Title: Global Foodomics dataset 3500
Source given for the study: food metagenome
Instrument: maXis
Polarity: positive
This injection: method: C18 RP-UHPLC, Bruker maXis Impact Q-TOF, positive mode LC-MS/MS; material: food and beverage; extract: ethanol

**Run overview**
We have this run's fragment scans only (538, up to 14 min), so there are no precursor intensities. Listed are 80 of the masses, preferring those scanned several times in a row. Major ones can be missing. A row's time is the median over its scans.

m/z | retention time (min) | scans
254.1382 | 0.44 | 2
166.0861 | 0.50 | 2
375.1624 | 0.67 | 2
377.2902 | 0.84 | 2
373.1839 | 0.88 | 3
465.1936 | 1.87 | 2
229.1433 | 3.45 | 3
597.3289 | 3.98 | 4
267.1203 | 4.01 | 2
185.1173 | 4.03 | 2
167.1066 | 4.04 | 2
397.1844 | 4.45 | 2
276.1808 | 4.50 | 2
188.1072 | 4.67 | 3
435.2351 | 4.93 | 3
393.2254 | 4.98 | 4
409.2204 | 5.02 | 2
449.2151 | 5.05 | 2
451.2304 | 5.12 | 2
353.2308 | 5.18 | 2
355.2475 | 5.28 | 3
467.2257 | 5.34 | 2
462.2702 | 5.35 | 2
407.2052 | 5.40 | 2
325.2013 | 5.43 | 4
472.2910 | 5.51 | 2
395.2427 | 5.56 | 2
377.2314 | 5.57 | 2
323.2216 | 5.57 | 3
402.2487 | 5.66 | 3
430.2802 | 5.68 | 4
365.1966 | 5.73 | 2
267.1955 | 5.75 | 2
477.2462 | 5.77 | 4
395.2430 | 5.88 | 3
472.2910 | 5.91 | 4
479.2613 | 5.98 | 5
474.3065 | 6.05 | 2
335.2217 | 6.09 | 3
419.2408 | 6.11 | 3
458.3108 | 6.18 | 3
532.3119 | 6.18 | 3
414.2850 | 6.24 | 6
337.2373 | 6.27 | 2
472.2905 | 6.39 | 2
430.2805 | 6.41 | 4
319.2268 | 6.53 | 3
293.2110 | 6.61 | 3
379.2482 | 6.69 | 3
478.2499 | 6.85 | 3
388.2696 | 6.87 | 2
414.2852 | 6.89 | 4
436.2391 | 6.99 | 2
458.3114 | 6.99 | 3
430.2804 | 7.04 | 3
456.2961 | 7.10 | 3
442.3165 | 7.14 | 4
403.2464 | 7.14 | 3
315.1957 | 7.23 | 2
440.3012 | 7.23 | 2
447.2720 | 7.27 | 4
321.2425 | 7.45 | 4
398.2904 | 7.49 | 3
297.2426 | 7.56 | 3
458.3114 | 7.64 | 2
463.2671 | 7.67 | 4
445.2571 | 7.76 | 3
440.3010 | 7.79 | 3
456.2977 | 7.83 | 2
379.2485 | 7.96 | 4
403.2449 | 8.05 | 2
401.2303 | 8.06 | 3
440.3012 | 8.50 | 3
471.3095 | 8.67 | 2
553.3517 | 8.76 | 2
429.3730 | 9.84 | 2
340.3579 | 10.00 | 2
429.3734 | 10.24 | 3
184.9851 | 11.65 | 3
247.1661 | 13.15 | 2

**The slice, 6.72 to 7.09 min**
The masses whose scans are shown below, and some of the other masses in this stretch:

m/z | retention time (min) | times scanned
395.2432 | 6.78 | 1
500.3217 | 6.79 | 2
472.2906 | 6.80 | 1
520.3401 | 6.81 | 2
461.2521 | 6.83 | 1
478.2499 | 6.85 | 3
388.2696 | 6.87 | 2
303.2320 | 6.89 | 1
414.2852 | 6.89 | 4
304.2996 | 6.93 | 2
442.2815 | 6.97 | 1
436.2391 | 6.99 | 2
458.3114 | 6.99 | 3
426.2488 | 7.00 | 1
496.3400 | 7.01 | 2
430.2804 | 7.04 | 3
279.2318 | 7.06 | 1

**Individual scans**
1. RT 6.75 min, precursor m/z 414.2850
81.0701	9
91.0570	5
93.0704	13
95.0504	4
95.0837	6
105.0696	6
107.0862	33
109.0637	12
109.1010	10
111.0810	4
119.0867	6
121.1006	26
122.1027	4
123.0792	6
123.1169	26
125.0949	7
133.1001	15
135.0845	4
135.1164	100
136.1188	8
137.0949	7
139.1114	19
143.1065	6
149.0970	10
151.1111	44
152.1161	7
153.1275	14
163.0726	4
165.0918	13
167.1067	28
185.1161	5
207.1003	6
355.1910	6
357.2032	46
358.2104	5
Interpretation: C22H40NO6+; most likely C22H36O6 as [M+NH4]+. No structure assigned. Estimated probability 0.92.
Peak assignments:
  207.1003 = C12H15O3+
  185.1161 = C10H17O3+
  167.1067 = C10H15O2+
  165.0918 = C10H13O2+
  143.1065 = C8H15O2+
  139.1114 = C9H15O+
  137.0949 = C9H13O+
  125.0949 = C8H13O+
  111.0810 = C7H11O+
  109.1010 = C8H13+
  109.0637 = C7H9O+
  107.0862 = C8H11+
  105.0696 = C8H9+
  93.0704 = C7H9+
  81.0701 = C6H9+

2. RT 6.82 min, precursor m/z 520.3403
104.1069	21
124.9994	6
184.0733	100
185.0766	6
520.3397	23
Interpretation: lysophosphatidylcholine; LPC 18:2; C26H50NO7P; [M+H]+.
Peak assignments:
  520.3397 = C26H51NO7P+ precursor
  184.0733 = C5H15NO4P+
  124.9994 = C2H6O4P+
  104.1069 = C5H14NO+

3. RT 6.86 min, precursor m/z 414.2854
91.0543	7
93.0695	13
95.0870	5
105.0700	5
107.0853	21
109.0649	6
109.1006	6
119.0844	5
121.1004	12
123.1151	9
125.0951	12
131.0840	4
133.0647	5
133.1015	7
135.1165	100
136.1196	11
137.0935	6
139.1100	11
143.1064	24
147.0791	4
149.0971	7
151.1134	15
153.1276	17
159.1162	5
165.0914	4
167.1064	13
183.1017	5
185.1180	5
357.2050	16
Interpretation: C22H40NO6+; most likely C22H36O6 as [M+NH4]+. No structure assigned. Estimated probability 0.91.
Peak assignments:
  185.1180 = C10H17O3+
  183.1017 = C10H15O3+
  167.1064 = C10H15O2+
  165.0914 = C10H13O2+
  159.1162 = C12H15+
  143.1064 = C8H15O2+
  133.0647 = C9H9O+
  125.0951 = C8H13O+
  119.0844 = C9H11+
  109.1006 = C8H13+
  109.0649 = C7H9O+
  107.0853 = C8H11+
  105.0700 = C8H9+
  93.0695 = C7H9+
  91.0543 = C7H7+

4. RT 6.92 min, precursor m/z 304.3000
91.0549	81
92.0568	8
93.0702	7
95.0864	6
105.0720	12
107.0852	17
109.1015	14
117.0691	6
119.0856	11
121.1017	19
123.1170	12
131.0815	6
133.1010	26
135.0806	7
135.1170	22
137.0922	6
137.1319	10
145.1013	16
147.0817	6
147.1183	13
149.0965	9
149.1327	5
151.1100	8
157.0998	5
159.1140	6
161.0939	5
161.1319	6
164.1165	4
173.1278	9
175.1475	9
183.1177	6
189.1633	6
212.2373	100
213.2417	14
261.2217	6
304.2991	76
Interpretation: Composition C21H38N+; not identified further. Estimated probability 1.00. Likely class: Benzene and substituted derivatives.
Peak assignments:
  304.2991 = C21H38N+ precursor
  212.2373 = C14H30N+ (loss of C7H8)
  189.1633 = C14H21+
  175.1475 = C13H19+
  161.1319 = C12H17+
  149.1327 = C11H17+
  145.1013 = C11H13+
  137.1319 = C10H17+
  119.0856 = C9H11+
  117.0691 = C9H9+
  109.1015 = C8H13+
  107.0852 = C8H11+
  95.0864 = C7H11+
  93.0702 = C7H9+
  91.0549 = C7H7+

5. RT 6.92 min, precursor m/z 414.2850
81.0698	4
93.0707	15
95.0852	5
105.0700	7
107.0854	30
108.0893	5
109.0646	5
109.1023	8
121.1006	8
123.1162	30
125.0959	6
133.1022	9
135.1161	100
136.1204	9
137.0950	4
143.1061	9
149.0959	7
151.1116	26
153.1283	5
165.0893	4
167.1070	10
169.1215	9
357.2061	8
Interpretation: C22H40NO6+; most likely C22H36O6 as [M+NH4]+. No structure assigned. Estimated probability 0.91.
Peak assignments:
  169.1215 = C10H17O2+
  167.1070 = C10H15O2+
  143.1061 = C8H15O2+
  137.0950 = C9H13O+
  125.0959 = C8H13O+
  109.0646 = C7H9O+
  107.0854 = C8H11+
  105.0700 = C8H9+
  95.0852 = C7H11+
  93.0707 = C7H9+
  81.0698 = C6H9+

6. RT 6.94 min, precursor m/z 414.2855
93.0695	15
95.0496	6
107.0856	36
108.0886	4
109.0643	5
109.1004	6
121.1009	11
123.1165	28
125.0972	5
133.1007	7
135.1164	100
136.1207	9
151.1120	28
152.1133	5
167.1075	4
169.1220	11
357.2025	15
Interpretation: C22H40NO6+; most likely C22H36O6 as [M+NH4]+. No structure assigned. Estimated probability 0.91.
Peak assignments:
  169.1220 = C10H17O2+
  109.1004 = C8H13+
  109.0643 = C7H9O+
  107.0856 = C8H11+
  95.0496 = C6H7O+
  93.0695 = C7H9+

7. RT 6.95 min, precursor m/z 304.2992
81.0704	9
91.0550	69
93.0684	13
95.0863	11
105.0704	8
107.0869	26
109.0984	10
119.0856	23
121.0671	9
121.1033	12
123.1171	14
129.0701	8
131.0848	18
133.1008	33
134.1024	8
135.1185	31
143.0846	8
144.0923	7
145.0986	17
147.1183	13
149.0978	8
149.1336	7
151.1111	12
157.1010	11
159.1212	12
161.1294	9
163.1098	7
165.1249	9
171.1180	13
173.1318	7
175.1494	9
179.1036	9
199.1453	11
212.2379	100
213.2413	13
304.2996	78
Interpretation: Composition C21H38N+; not identified further. Estimated probability 0.99.
Peak assignments:
  304.2996 = C21H38N+ precursor
  212.2379 = C14H30N+ (loss of C7H8)
  131.0848 = C10H11+
  119.0856 = C9H11+
  105.0704 = C8H9+
  95.0863 = C7H11+
  91.0550 = C7H7+
  81.0704 = C6H9+

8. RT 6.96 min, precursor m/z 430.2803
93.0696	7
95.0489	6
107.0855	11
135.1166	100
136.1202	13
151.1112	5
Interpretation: C22H40NO7+; most likely C22H36O7 as [M+NH4]+. No structure assigned. Estimated probability 0.87. Likely class: Prenol lipids.
Peak assignments:
  107.0855 = C8H11+
  95.0489 = C6H7O+
  93.0696 = C7H9+

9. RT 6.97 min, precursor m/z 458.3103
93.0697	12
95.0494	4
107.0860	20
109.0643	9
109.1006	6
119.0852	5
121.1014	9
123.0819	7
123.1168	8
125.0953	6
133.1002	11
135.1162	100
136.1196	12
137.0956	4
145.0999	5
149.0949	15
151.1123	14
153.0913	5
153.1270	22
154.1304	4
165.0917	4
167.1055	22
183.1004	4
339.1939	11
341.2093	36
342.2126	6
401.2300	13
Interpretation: C24H44NO7+; most likely C24H40O7 as [M+NH4]+. No structure assigned. Estimated probability 0.85.
Peak assignments:
  341.2093 = C22H29O3+
  183.1004 = C10H15O3+
  167.1055 = C10H15O2+
  165.0917 = C10H13O2+
  153.0913 = C9H13O2+
  137.0956 = C9H13O+
  125.0953 = C8H13O+
  119.0852 = C9H11+
  109.1006 = C8H13+
  109.0643 = C7H9O+
  107.0860 = C8H11+
  95.0494 = C6H7O+
  93.0697 = C7H9+

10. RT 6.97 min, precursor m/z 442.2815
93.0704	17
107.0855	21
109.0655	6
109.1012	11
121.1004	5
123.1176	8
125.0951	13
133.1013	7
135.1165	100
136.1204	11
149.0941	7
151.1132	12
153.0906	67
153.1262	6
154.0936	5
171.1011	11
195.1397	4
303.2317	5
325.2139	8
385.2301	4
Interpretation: Tentative formulas, best first: C23H40NO7+ 0.33. Low-mass fragments fit 109.1012 C8H13+, 109.0655 C7H9O+, 107.0855 C8H11+, 93.0704 C7H9+.

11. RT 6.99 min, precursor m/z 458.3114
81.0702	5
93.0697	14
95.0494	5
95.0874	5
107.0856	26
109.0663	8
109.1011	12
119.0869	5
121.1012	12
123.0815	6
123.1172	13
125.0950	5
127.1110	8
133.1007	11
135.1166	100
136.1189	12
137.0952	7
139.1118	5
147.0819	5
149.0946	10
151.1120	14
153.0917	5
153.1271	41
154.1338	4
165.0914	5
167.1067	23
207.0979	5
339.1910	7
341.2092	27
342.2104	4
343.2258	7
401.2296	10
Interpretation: C24H44NO7+; most likely C24H40O7 as [M+NH4]+. No structure assigned. Estimated probability 0.93.
Peak assignments:
  343.2258 = C22H31O3+
  341.2092 = C22H29O3+
  167.1067 = C10H15O2+
  165.0914 = C10H13O2+
  153.0917 = C9H13O2+
  139.1118 = C9H15O+
  137.0952 = C9H13O+
  127.1110 = C8H15O+
  125.0950 = C8H13O+
  109.1011 = C8H13+
  107.0856 = C8H11+
  95.0494 = C6H7O+
  93.0697 = C7H9+
  81.0702 = C6H9+

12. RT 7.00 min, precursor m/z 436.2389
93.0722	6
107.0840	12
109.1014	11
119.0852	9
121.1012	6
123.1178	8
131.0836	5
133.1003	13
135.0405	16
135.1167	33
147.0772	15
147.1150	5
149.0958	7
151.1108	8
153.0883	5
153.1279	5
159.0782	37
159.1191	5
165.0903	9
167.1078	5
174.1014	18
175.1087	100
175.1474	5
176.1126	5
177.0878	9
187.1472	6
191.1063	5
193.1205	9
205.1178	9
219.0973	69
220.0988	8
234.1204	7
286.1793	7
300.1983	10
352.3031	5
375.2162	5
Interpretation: Low-mass fragments fit 119.0852 C9H11+, 109.1014 C8H13+.

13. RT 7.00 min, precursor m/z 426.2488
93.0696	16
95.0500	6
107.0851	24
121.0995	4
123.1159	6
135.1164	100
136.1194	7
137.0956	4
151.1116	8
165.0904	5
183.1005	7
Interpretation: Best ion formula, uncertain: C22H36NO7+. Estimated probability 0.66.
Peak assignments:
  183.1005 = C10H15O3+
  165.0904 = C10H13O2+
  137.0956 = C9H13O+
  107.0851 = C8H11+
  93.0696 = C7H9+

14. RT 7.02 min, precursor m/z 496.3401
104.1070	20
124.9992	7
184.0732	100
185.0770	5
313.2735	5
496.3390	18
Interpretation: [M+H]+ of LPC 16:0, C24H50NO7P (rule-based lipid annotation).
Peak assignments:
  496.3390 = C24H51NO7P+ precursor
  313.2735 = C19H37O3+
  184.0732 = C5H15NO4P+
  124.9992 = C2H6O4P+
  104.1070 = C5H14NO+

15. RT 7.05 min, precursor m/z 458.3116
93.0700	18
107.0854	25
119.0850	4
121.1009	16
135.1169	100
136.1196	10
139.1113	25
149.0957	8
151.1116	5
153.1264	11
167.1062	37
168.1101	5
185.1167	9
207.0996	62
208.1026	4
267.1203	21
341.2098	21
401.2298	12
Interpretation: C24H44NO7+; most likely C24H40O7 as [M+NH4]+. No structure assigned. Estimated probability 0.93.
Peak assignments:
  341.2098 = C22H29O3+
  185.1167 = C10H17O3+
  167.1062 = C10H15O2+
  139.1113 = C9H15O+
  119.0850 = C9H11+
  107.0854 = C8H11+
  93.0700 = C7H9+

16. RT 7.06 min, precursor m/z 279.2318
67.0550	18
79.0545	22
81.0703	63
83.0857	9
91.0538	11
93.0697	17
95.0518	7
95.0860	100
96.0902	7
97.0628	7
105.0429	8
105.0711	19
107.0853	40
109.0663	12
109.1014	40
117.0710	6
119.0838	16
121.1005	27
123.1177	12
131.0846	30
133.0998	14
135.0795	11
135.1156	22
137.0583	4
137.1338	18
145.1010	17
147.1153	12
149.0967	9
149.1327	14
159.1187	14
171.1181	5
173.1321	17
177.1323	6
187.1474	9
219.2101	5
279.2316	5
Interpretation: Likely the lipid FA 18:3 (C18H30O2, [M+H]+). Estimated probability 0.81.
Peak assignments:
  279.2316 = C18H31O2+ precursor
  219.2101 = C16H27+ (loss of C2H4O2)
  149.1327 = C11H17+
  145.1010 = C11H13+
  135.0795 = C9H11O+
  131.0846 = C10H11+
  109.1014 = C8H13+
  107.0853 = C8H11+
  95.0860 = C7H11+
  93.0697 = C7H9+
  91.0538 = C7H7+
  83.0857 = C6H11+
  81.0703 = C6H9+
  79.0545 = C6H7+
  67.0550 = C5H7+

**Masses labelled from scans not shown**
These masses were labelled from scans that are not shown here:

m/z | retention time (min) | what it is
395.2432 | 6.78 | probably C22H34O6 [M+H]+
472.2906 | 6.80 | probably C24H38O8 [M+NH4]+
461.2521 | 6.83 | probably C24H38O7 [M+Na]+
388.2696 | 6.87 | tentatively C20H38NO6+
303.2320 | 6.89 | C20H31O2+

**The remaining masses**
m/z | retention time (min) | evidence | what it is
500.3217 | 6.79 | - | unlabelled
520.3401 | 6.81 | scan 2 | LPC 18:2, C26H50NO7P [M+H]+
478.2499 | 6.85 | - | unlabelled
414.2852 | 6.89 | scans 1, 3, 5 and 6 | probably C22H36O6 [M+NH4]+
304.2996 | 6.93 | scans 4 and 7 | C21H38N+
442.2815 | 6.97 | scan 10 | unlabelled
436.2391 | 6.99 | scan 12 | unlabelled
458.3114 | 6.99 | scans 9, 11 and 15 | probably C24H40O7 [M+NH4]+
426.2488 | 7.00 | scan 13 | tentatively C22H36NO7+
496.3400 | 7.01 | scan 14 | LPC 16:0, C24H50NO7P [M+H]+
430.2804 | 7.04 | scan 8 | probably C22H36O7 [M+NH4]+
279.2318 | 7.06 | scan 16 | likely FA 18:3, C18H30O2 [M+H]+